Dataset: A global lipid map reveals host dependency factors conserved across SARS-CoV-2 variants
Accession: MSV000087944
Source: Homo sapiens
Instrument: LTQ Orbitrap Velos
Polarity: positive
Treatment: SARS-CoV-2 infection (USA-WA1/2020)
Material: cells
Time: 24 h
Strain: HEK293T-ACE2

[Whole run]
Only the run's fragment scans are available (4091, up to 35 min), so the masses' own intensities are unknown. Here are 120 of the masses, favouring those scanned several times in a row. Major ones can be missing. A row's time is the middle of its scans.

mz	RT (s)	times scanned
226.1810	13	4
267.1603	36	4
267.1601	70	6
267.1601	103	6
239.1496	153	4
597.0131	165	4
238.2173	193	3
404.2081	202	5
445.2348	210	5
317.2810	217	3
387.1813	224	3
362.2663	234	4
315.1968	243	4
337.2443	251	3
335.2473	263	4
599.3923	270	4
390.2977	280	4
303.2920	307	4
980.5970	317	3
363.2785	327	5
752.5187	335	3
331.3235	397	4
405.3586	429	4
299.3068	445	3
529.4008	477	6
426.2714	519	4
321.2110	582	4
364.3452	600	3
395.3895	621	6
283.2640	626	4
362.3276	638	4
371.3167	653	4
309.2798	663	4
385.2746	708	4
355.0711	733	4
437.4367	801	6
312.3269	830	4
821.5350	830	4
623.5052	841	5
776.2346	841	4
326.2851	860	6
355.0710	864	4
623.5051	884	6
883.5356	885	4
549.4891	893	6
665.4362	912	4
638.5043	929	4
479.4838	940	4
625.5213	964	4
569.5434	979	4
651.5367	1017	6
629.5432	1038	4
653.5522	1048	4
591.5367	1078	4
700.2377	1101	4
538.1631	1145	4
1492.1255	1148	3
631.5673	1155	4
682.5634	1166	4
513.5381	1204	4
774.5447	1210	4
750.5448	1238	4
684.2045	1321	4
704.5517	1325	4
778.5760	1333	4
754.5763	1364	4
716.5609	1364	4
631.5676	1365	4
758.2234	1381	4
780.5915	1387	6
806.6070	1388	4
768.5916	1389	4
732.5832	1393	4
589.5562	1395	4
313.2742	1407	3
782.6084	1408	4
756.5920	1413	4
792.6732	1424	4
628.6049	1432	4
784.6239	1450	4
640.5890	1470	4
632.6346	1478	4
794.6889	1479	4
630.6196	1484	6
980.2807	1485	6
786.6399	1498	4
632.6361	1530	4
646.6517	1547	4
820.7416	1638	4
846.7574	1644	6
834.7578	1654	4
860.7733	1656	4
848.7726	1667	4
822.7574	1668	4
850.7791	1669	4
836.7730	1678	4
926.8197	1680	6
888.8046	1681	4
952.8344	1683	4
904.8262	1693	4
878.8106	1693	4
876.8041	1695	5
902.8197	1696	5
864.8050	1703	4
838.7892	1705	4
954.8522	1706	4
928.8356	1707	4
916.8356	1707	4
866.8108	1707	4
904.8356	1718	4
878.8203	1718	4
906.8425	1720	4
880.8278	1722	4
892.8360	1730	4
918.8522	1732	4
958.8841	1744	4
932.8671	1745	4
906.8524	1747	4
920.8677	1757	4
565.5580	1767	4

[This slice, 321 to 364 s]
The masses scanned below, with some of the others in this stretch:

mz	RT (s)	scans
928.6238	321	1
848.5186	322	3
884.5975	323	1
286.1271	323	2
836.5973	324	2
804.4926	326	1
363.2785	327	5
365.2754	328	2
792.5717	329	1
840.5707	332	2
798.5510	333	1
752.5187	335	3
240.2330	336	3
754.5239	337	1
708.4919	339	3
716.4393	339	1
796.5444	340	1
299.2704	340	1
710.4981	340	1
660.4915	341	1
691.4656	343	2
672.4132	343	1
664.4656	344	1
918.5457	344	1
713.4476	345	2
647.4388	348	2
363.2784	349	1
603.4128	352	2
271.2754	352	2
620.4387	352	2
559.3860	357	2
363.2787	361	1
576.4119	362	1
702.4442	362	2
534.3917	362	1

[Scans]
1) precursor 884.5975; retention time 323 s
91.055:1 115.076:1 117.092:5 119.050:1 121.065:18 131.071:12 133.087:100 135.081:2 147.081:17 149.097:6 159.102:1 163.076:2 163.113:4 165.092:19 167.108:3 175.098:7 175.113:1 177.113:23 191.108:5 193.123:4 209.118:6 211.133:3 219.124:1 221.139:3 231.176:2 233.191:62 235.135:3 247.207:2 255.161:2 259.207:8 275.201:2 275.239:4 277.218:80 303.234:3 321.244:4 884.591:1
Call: C44H86NO16+; most likely C44H82O16 as [M+NH4]+. No structure assigned. (p = 0.72).
Fragment ions: 884.591 = precursor; 277.218 = C18H29O2+; 259.207 = C18H27O+; 233.191 = C16H25O+; 209.118 = C12H17O3+; 193.123 = C12H17O2+; 191.108 = C12H15O2+; 177.113 = C8H17O4+; 175.098 = C8H15O4+; 165.092 = C10H13O2+; 149.097 = C10H13O+; 147.081 = C10H11O+; 133.087 = C6H13O3+; 131.071 = C6H11O3+; 121.065 = C8H9O+; 117.092 = C6H13O2+
Ranked candidates for C44H82O16 [M+NH4]+: CC(C)(C)CC(C)(C)c1ccc(OCCOCCOCCOCCOCCOCCOCCOCCOCCOCCOCCOCCOCCOCCOCCO)cc1 (42%); CCCCCCCCc1ccc(OCCOCCOCCOCCOCCOCCOCCOCCOCCOCCOCCOCCOCCOCCOCCO)cc1 (12%); other (46%)

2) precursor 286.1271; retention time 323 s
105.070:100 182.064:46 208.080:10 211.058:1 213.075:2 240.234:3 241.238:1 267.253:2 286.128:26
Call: C17H20NOS+; most likely C17H19NOS as [M+H]+. No structure assigned. (p = 0.94). Class: Benzene and substituted derivatives.
Fragment ions: 286.128 = precursor; 208.080 = C11H14NOS+ loss of C6H6; 182.064 = C9H12NOS+ loss of C8H8; 105.070 = C8H9+ loss of C9H11NOS

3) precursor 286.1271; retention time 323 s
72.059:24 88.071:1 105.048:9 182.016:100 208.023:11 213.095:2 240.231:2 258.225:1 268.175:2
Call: Composition C17H20NOS+; not identified further. A better scan would help confirm this. Much of the strong signal is not assigned to this ion.

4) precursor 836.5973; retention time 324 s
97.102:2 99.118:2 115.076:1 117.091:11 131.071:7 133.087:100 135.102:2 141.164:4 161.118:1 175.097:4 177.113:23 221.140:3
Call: [M+NH4]+ of C40H82O16; a weak lead is CCCCCCCCCCOCCOCCOCCOCCOCCOCCOCCOCCOCCOCCOCCOCCOCCOCCOCCO or something close to it. (p = 0.56). Class: Organooxygen compounds.
Fragment ions: 177.113 = C8H17O4+; 133.087 = C6H13O3+; 131.071 = C6H11O3+; 117.091 = C6H13O2+

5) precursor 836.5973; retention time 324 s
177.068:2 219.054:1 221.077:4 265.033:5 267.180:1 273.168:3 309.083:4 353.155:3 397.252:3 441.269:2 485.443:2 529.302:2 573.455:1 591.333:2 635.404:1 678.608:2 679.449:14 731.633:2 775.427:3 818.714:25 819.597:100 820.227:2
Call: Composition C40H86NO16+; not identified further. A better scan would help confirm this.

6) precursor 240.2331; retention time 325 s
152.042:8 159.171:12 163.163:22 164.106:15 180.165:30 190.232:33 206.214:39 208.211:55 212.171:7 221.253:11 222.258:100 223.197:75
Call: Best ion formula, uncertain: C15H30NO+. A better scan would help confirm this. Much of the strong signal is not assigned to this ion.

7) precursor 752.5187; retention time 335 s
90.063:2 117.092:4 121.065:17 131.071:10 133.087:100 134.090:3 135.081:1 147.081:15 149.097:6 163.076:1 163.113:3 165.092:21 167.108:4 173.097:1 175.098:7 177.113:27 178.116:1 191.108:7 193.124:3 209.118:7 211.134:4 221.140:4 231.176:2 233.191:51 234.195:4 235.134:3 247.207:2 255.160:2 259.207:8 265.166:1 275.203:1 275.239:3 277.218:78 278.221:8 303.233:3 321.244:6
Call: C38H74NO13+; most likely C38H70O13 as [M+NH4]+. No structure assigned. (p = 0.98).
Fragment ions: 321.244 = C20H33O3+; 277.218 = C18H29O2+; 259.207 = C18H27O+; 233.191 = C16H25O+; 209.118 = C12H17O3+; 191.108 = C12H15O2+; 177.113 = C8H17O4+; 175.098 = C8H15O4+; 165.092 = C10H13O2+; 149.097 = C10H13O+; 147.081 = C10H11O+; 133.087 = C6H13O3+; 131.071 = C6H11O3+; 121.065 = C8H9O+
Ranked candidates for C38H70O13 [M+NH4]+: CC(C)(C)CC(C)(C)c1ccc(OCCOCCOCCOCCOCCOCCOCCOCCOCCOCCOCCOCCO)cc1 (48%); CCCCCCCCc1ccc(OCCOCCOCCOCCOCCOCCOCCOCCOCCOCCOCCOCCO)cc1 (12%); other (40%)

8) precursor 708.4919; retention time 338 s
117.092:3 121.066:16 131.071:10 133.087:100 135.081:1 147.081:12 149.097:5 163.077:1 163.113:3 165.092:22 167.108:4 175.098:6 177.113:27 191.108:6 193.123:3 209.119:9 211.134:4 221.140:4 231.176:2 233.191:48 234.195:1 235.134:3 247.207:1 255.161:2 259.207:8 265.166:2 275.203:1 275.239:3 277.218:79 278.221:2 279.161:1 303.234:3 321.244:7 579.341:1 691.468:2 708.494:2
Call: C36H70NO12+; most likely C36H66O12 as [M+NH4]+. No structure assigned. (p = 0.90).
Fragment ions: 708.494 = precursor; 321.244 = C20H33O3+; 277.218 = C18H29O2+; 259.207 = C18H27O+; 233.191 = C16H25O+; 221.140 = C10H21O5+; 209.119 = C12H17O3+; 191.108 = C12H15O2+; 177.113 = C8H17O4+; 175.098 = C8H15O4+; 165.092 = C10H13O2+; 149.097 = C10H13O+; 147.081 = C10H11O+; 133.087 = C6H13O3+; 131.071 = C6H11O3+; 121.066 = C8H9O+
Ranked candidates for C36H66O12 [M+NH4]+: Octoxynol-11, CC(C)(C)CC(C)(C)c1ccc(OCCOCCOCCOCCOCCOCCOCCOCCOCCOCCOCCO)cc1 (44%); CCCCCCCCc1ccc(OCCOCCOCCOCCOCCOCCOCCOCCOCCOCCOCCO)cc1 (20%); other (36%)

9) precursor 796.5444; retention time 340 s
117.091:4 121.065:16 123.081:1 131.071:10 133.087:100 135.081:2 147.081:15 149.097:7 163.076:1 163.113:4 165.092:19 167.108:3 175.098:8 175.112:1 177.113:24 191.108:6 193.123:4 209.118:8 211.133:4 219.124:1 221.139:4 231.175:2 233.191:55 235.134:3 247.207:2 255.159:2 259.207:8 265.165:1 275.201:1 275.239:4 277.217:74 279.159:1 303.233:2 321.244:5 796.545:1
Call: C40H78NO14+; most likely C40H74O14 as [M+NH4]+. No structure assigned. (p = 0.92).
Fragment ions: 796.545 = precursor; 321.244 = C20H33O3+; 277.217 = C18H29O2+; 275.239 = C19H31O+; 259.207 = C18H27O+; 233.191 = C16H25O+; 209.118 = C12H17O3+; 191.108 = C12H15O2+; 177.113 = C8H17O4+; 175.098 = C8H15O4+; 165.092 = C10H13O2+; 163.113 = C11H15O+; 149.097 = C10H13O+; 147.081 = C10H11O+; 133.087 = C6H13O3+; 131.071 = C6H11O3+; 121.065 = C8H9O+
Ranked candidates for C40H74O14 [M+NH4]+: Triton X-100.13, CC(C)(C)CC(C)(C)c1ccc(OCCOCCOCCOCCOCCOCCOCCOCCOCCOCCOCCOCCOCCO)cc1 (46%); CCCCCCCCc1ccc(OCCOCCOCCOCCOCCOCCOCCOCCOCCOCCOCCOCCOCCO)cc1 (13%); other (41%)

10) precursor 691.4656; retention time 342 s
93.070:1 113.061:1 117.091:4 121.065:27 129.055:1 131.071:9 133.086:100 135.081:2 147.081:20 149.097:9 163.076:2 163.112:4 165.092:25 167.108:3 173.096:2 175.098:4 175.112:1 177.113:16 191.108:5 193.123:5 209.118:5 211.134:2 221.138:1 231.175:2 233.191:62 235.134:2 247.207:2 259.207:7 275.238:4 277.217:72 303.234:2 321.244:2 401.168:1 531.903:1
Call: Comes out with scan 8, and the two masses fit one molecule, C36H66O12, as [M+NH4]+ there and [M+H]+ here. So this ion is probably C36H67O12+.
Fragment ions: 277.217 = C18H29O2+; 275.238 = C19H31O+; 259.207 = C18H27O+; 233.191 = C16H25O+; 209.118 = C12H17O3+; 193.123 = C12H17O2+; 191.108 = C12H15O2+; 177.113 = C8H17O4+; 175.098 = C8H15O4+; 165.092 = C10H13O2+; 163.112 = C11H15O+; 149.097 = C10H13O+; 147.081 = C10H11O+; 133.086 = C6H13O3+; 131.071 = C6H11O3+; 121.065 = C8H9O+

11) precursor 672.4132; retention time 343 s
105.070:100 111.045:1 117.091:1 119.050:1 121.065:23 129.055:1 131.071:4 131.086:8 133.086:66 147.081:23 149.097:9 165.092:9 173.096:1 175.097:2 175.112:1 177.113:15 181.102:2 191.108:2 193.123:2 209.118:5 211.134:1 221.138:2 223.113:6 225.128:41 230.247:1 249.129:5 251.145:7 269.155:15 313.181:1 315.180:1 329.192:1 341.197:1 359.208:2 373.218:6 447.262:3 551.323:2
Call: C38H58NO9+; most likely C38H54O9 as [M+NH4]+. No structure assigned. (p = 0.74).
Fragment ions: 269.155 = C18H21O2+; 251.145 = C18H19O+; 249.129 = C18H17O+; 225.128 = C16H17O+; 223.113 = C16H15O+; 209.118 = C12H17O3+; 165.092 = C10H13O2+; 149.097 = C10H13O+; 147.081 = C10H11O+; 131.086 = C10H11+; 121.065 = C8H9O+; 105.070 = C8H9+
Ranked candidates for C38H54O9 [M+NH4]+: CC(OCCOCCOCCOCCOCCOCCOCCOCCOc1ccc(C(C)c2ccccc2)cc1)c1ccccc1 (in silico) (15%); other (85%)

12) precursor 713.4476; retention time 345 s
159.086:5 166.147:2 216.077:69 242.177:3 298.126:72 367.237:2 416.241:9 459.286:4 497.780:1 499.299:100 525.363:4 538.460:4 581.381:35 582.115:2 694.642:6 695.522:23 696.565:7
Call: Best ion formula, uncertain: C36H66NaO12+. Another ion of the same compound would help confirm this.

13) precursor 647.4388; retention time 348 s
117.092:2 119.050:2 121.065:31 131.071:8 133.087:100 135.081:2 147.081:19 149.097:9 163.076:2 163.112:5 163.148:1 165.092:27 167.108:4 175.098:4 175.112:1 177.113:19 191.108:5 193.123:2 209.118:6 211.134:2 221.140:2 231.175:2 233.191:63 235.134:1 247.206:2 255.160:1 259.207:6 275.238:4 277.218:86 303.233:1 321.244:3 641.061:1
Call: Composition C34H63O11+; not identified further. (p = 0.96).
Fragment ions: 277.218 = C18H29O2+; 259.207 = C18H27O+; 233.191 = C16H25O+; 209.118 = C12H17O3+; 191.108 = C12H15O2+; 177.113 = C8H17O4+; 167.108 = C10H15O2+; 165.092 = C10H13O2+; 163.112 = C11H15O+; 149.097 = C10H13O+; 147.081 = C10H11O+; 133.087 = C6H13O3+; 131.071 = C6H11O3+; 121.065 = C8H9O+

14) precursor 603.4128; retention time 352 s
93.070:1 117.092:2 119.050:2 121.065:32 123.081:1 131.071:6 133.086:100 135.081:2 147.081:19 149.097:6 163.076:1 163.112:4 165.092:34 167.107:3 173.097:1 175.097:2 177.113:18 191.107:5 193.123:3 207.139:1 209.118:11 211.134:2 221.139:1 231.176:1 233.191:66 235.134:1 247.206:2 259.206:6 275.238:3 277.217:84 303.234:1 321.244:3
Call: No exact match. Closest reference: Nonoxynol-9, CCCCCCCCCc1ccc(OCCOCCOCCOCCOCCOCCOCCOCCOCCO)cc1 ([M+H]+ 617.4259), shifted by -14.0157 (-CH2). Likely C32H58O10, observed as [M+H]+. Most simply one CH2 fewer (demethylated form or lower homolog), position undetermined. The scaffold is a hypothesis.
Fragment ions: 321.244 = C20H33O3+; 277.217 = C18H29O2+; 247.206 = C17H27O+; 235.134 = C14H19O3+; 233.191 = C16H25O+; 211.134 = C12H19O3+; 209.118 = C12H17O3+; 177.113 = C8H17O4+; 165.092 = C10H13O2+; 147.081 = C10H11O+; 133.086 = C6H13O3+; 121.065 = C8H9O+

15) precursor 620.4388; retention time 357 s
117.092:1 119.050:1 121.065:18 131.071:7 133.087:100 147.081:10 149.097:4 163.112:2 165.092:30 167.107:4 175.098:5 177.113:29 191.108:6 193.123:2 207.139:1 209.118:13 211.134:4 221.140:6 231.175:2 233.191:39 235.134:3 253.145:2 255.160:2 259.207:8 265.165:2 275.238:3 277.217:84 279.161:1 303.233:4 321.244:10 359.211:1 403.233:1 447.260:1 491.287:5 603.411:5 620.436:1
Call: Appears at about the same time as scan 14, and together they fit one molecule, C32H58O10, as [M+H]+ there and [M+NH4]+ here. So this ion is probably C32H62NO10+.
Fragment ions: 620.436 = precursor; 603.411 = C32H59O10+ loss of NH3; 491.287 = C24H43O10+ loss of C8H19N; 321.244 = C20H33O3+; 277.217 = C18H29O2+; 259.207 = C18H27O+; 233.191 = C16H25O+; 221.140 = C10H21O5+; 209.118 = C12H17O3+; 191.108 = C12H15O2+; 177.113 = C8H17O4+; 175.098 = C8H15O4+; 165.092 = C10H13O2+; 147.081 = C10H11O+; 133.087 = C6H13O3+; 131.071 = C6H11O3+; 121.065 = C8H9O+
Ranked candidates for C32H58O10 [M+NH4]+: Igepal CA, CC(C)(C)CC(C)(C)c1ccc(OCCOCCOCCOCCOCCOCCOCCOCCOCCO)cc1 (44%); CCCCCCCCc1ccc(OCCOCCOCCOCCOCCOCCOCCOCCOCCO)cc1 (14%); other (42%)

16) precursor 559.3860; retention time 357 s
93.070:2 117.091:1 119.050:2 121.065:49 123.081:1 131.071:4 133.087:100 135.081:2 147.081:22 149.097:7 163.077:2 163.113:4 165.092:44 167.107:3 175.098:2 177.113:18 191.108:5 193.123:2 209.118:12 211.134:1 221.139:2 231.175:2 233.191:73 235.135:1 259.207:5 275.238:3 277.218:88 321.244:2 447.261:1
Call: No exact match. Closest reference: Nonoxynol-9, CCCCCCCCCc1ccc(OCCOCCOCCOCCOCCOCCOCCOCCOCCO)cc1 ([M+H]+ 617.4259), shifted by -58.0419 (-C3H6O). Formula C30H54O9, [M+H]+. The scaffold is a hypothesis.
Fragment ions: 277.218 = C18H29O2+; 233.191 = C16H25O+; 211.134 = C12H19O3+; 209.118 = C12H17O3+; 177.113 = C8H17O4+; 165.092 = C10H13O2+; 147.081 = C10H11O+; 133.087 = C6H13O3+; 121.065 = C8H9O+

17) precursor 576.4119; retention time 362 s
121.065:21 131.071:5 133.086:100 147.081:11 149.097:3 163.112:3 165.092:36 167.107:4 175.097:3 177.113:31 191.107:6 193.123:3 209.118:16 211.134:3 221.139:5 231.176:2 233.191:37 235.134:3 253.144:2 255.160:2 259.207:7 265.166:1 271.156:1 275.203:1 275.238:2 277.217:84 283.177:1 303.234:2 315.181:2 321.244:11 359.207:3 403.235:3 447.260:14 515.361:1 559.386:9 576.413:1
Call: Appears at about the same time as scan 16, and together they fit one molecule, C30H54O9, as [M+H]+ there and [M+NH4]+ here. Tentatively Anapoe-X-114, CC(C)(C)CC(C)(C)c1ccc(OCCOCCOCCOCCOCCOCCOCCOCCO)cc1 (C30H54O9, [M+NH4]+). (p = 0.61). Class: Benzene and substituted derivatives.
Fragment ions: 576.413 = precursor; 559.386 = C30H55O9+ loss of NH3; 447.260 = C22H39O9+ loss of C8H19N; 277.217 = C18H29O2+; 259.207 = C18H27O+; 233.191 = C16H25O+; 221.139 = C10H21O5+; 209.118 = C12H17O3+; 191.107 = C12H15O2+; 177.113 = C8H17O4+; 165.092 = C10H13O2+; 147.081 = C10H11O+; 133.086 = C6H13O3+; 131.071 = C6H11O3+; 121.065 = C8H9O+
Ranked candidates for C30H54O9 [M+NH4]+: Anapoe-X-114, CC(C)(C)CC(C)(C)c1ccc(OCCOCCOCCOCCOCCOCCOCCOCCO)cc1 (61%); other (39%)

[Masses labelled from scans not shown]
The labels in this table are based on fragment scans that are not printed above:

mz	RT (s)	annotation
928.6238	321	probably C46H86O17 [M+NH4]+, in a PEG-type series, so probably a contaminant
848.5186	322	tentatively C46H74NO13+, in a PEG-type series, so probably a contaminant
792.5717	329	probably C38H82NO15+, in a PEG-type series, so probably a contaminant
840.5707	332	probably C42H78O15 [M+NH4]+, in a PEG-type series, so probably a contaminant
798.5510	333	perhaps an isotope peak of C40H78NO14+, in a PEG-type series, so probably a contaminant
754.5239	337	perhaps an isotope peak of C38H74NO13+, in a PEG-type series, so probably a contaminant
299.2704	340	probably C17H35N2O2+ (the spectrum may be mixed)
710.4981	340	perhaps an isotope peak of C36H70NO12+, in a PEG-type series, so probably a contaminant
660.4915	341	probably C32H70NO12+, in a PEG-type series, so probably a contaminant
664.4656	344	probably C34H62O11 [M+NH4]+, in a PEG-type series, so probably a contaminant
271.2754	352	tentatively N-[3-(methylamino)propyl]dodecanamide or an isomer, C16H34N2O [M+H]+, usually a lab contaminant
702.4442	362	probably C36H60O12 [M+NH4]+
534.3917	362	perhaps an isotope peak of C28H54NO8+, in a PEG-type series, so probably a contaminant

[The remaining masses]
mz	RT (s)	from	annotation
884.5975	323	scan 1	probably C44H82O16 [M+NH4]+, in a PEG-type series, so probably a contaminant
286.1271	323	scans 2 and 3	probably C17H19NOS [M+H]+
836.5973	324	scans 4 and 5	tentatively CCCCCCCCCCOCCOCCOCCOCCOCCOCCOCCOCCOCCOCCOCCOCCOCCOCCOCCO or an isomer, C40H82O16 [M+NH4]+, usually a lab contaminant
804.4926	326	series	probably an ethoxylated polymer, one of a series 44.026 Da apart in neutral mass
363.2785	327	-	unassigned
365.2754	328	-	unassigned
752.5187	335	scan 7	probably C38H70O13 [M+NH4]+, in a PEG-type series, so probably a contaminant
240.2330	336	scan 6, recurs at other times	tentatively C15H30NO+ (the spectrum may be mixed) (perhaps background, or a peak's tail)
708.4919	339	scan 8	probably C36H66O12 [M+NH4]+, in a PEG-type series, so probably a contaminant
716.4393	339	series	probably an ethoxylated polymer, one of a series 44.026 Da apart in neutral mass
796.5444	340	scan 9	probably C40H74O14 [M+NH4]+, in a PEG-type series, so probably a contaminant
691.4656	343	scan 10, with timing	probably [M+H]+ of the molecule that gives 708.4919 (C36H66O12), in a PEG-type series, so probably a contaminant
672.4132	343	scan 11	probably C38H54O9 [M+NH4]+, in a PEG-type series, so probably a contaminant
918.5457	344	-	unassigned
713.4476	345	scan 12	tentatively C36H66NaO12+
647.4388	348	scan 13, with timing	probably [M+H]+ of the molecule that gives 664.4656 (C34H62O11), in a PEG-type series, so probably a contaminant
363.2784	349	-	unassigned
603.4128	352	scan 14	probably C32H58O10 [M+H]+
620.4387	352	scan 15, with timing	probably [M+NH4]+ of the molecule that gives 603.4128 (C32H58O10)
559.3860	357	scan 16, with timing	probably [M+H]+ of the molecule that gives 576.4119 (tentatively Anapoe-X-114), usually a lab contaminant
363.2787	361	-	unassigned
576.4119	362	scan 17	tentatively Anapoe-X-114, C30H54O9 [M+NH4]+, usually a lab contaminant

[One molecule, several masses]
- At 339 s, 2 masses probably come from one molecule, C36H66O12, in a PEG-type series, so probably a contaminant: 708.4919 [M+NH4]+ and 691.4656 [M+H]+.
- At 344 s, 2 masses probably come from one molecule, C34H62O11, in a PEG-type series, so probably a contaminant: 664.4656 [M+NH4]+ and 647.4388 [M+H]+.
- At 352 s, 2 masses probably come from one molecule, C32H58O10: 603.4128 [M+H]+ and 620.4387 [M+NH4]+.
- At 362 s, 2 masses probably come from one molecule, tentatively Anapoe-X-114 (C30H54O9), usually a lab contaminant: 576.4119 [M+NH4]+ and 559.3860 [M+H]+.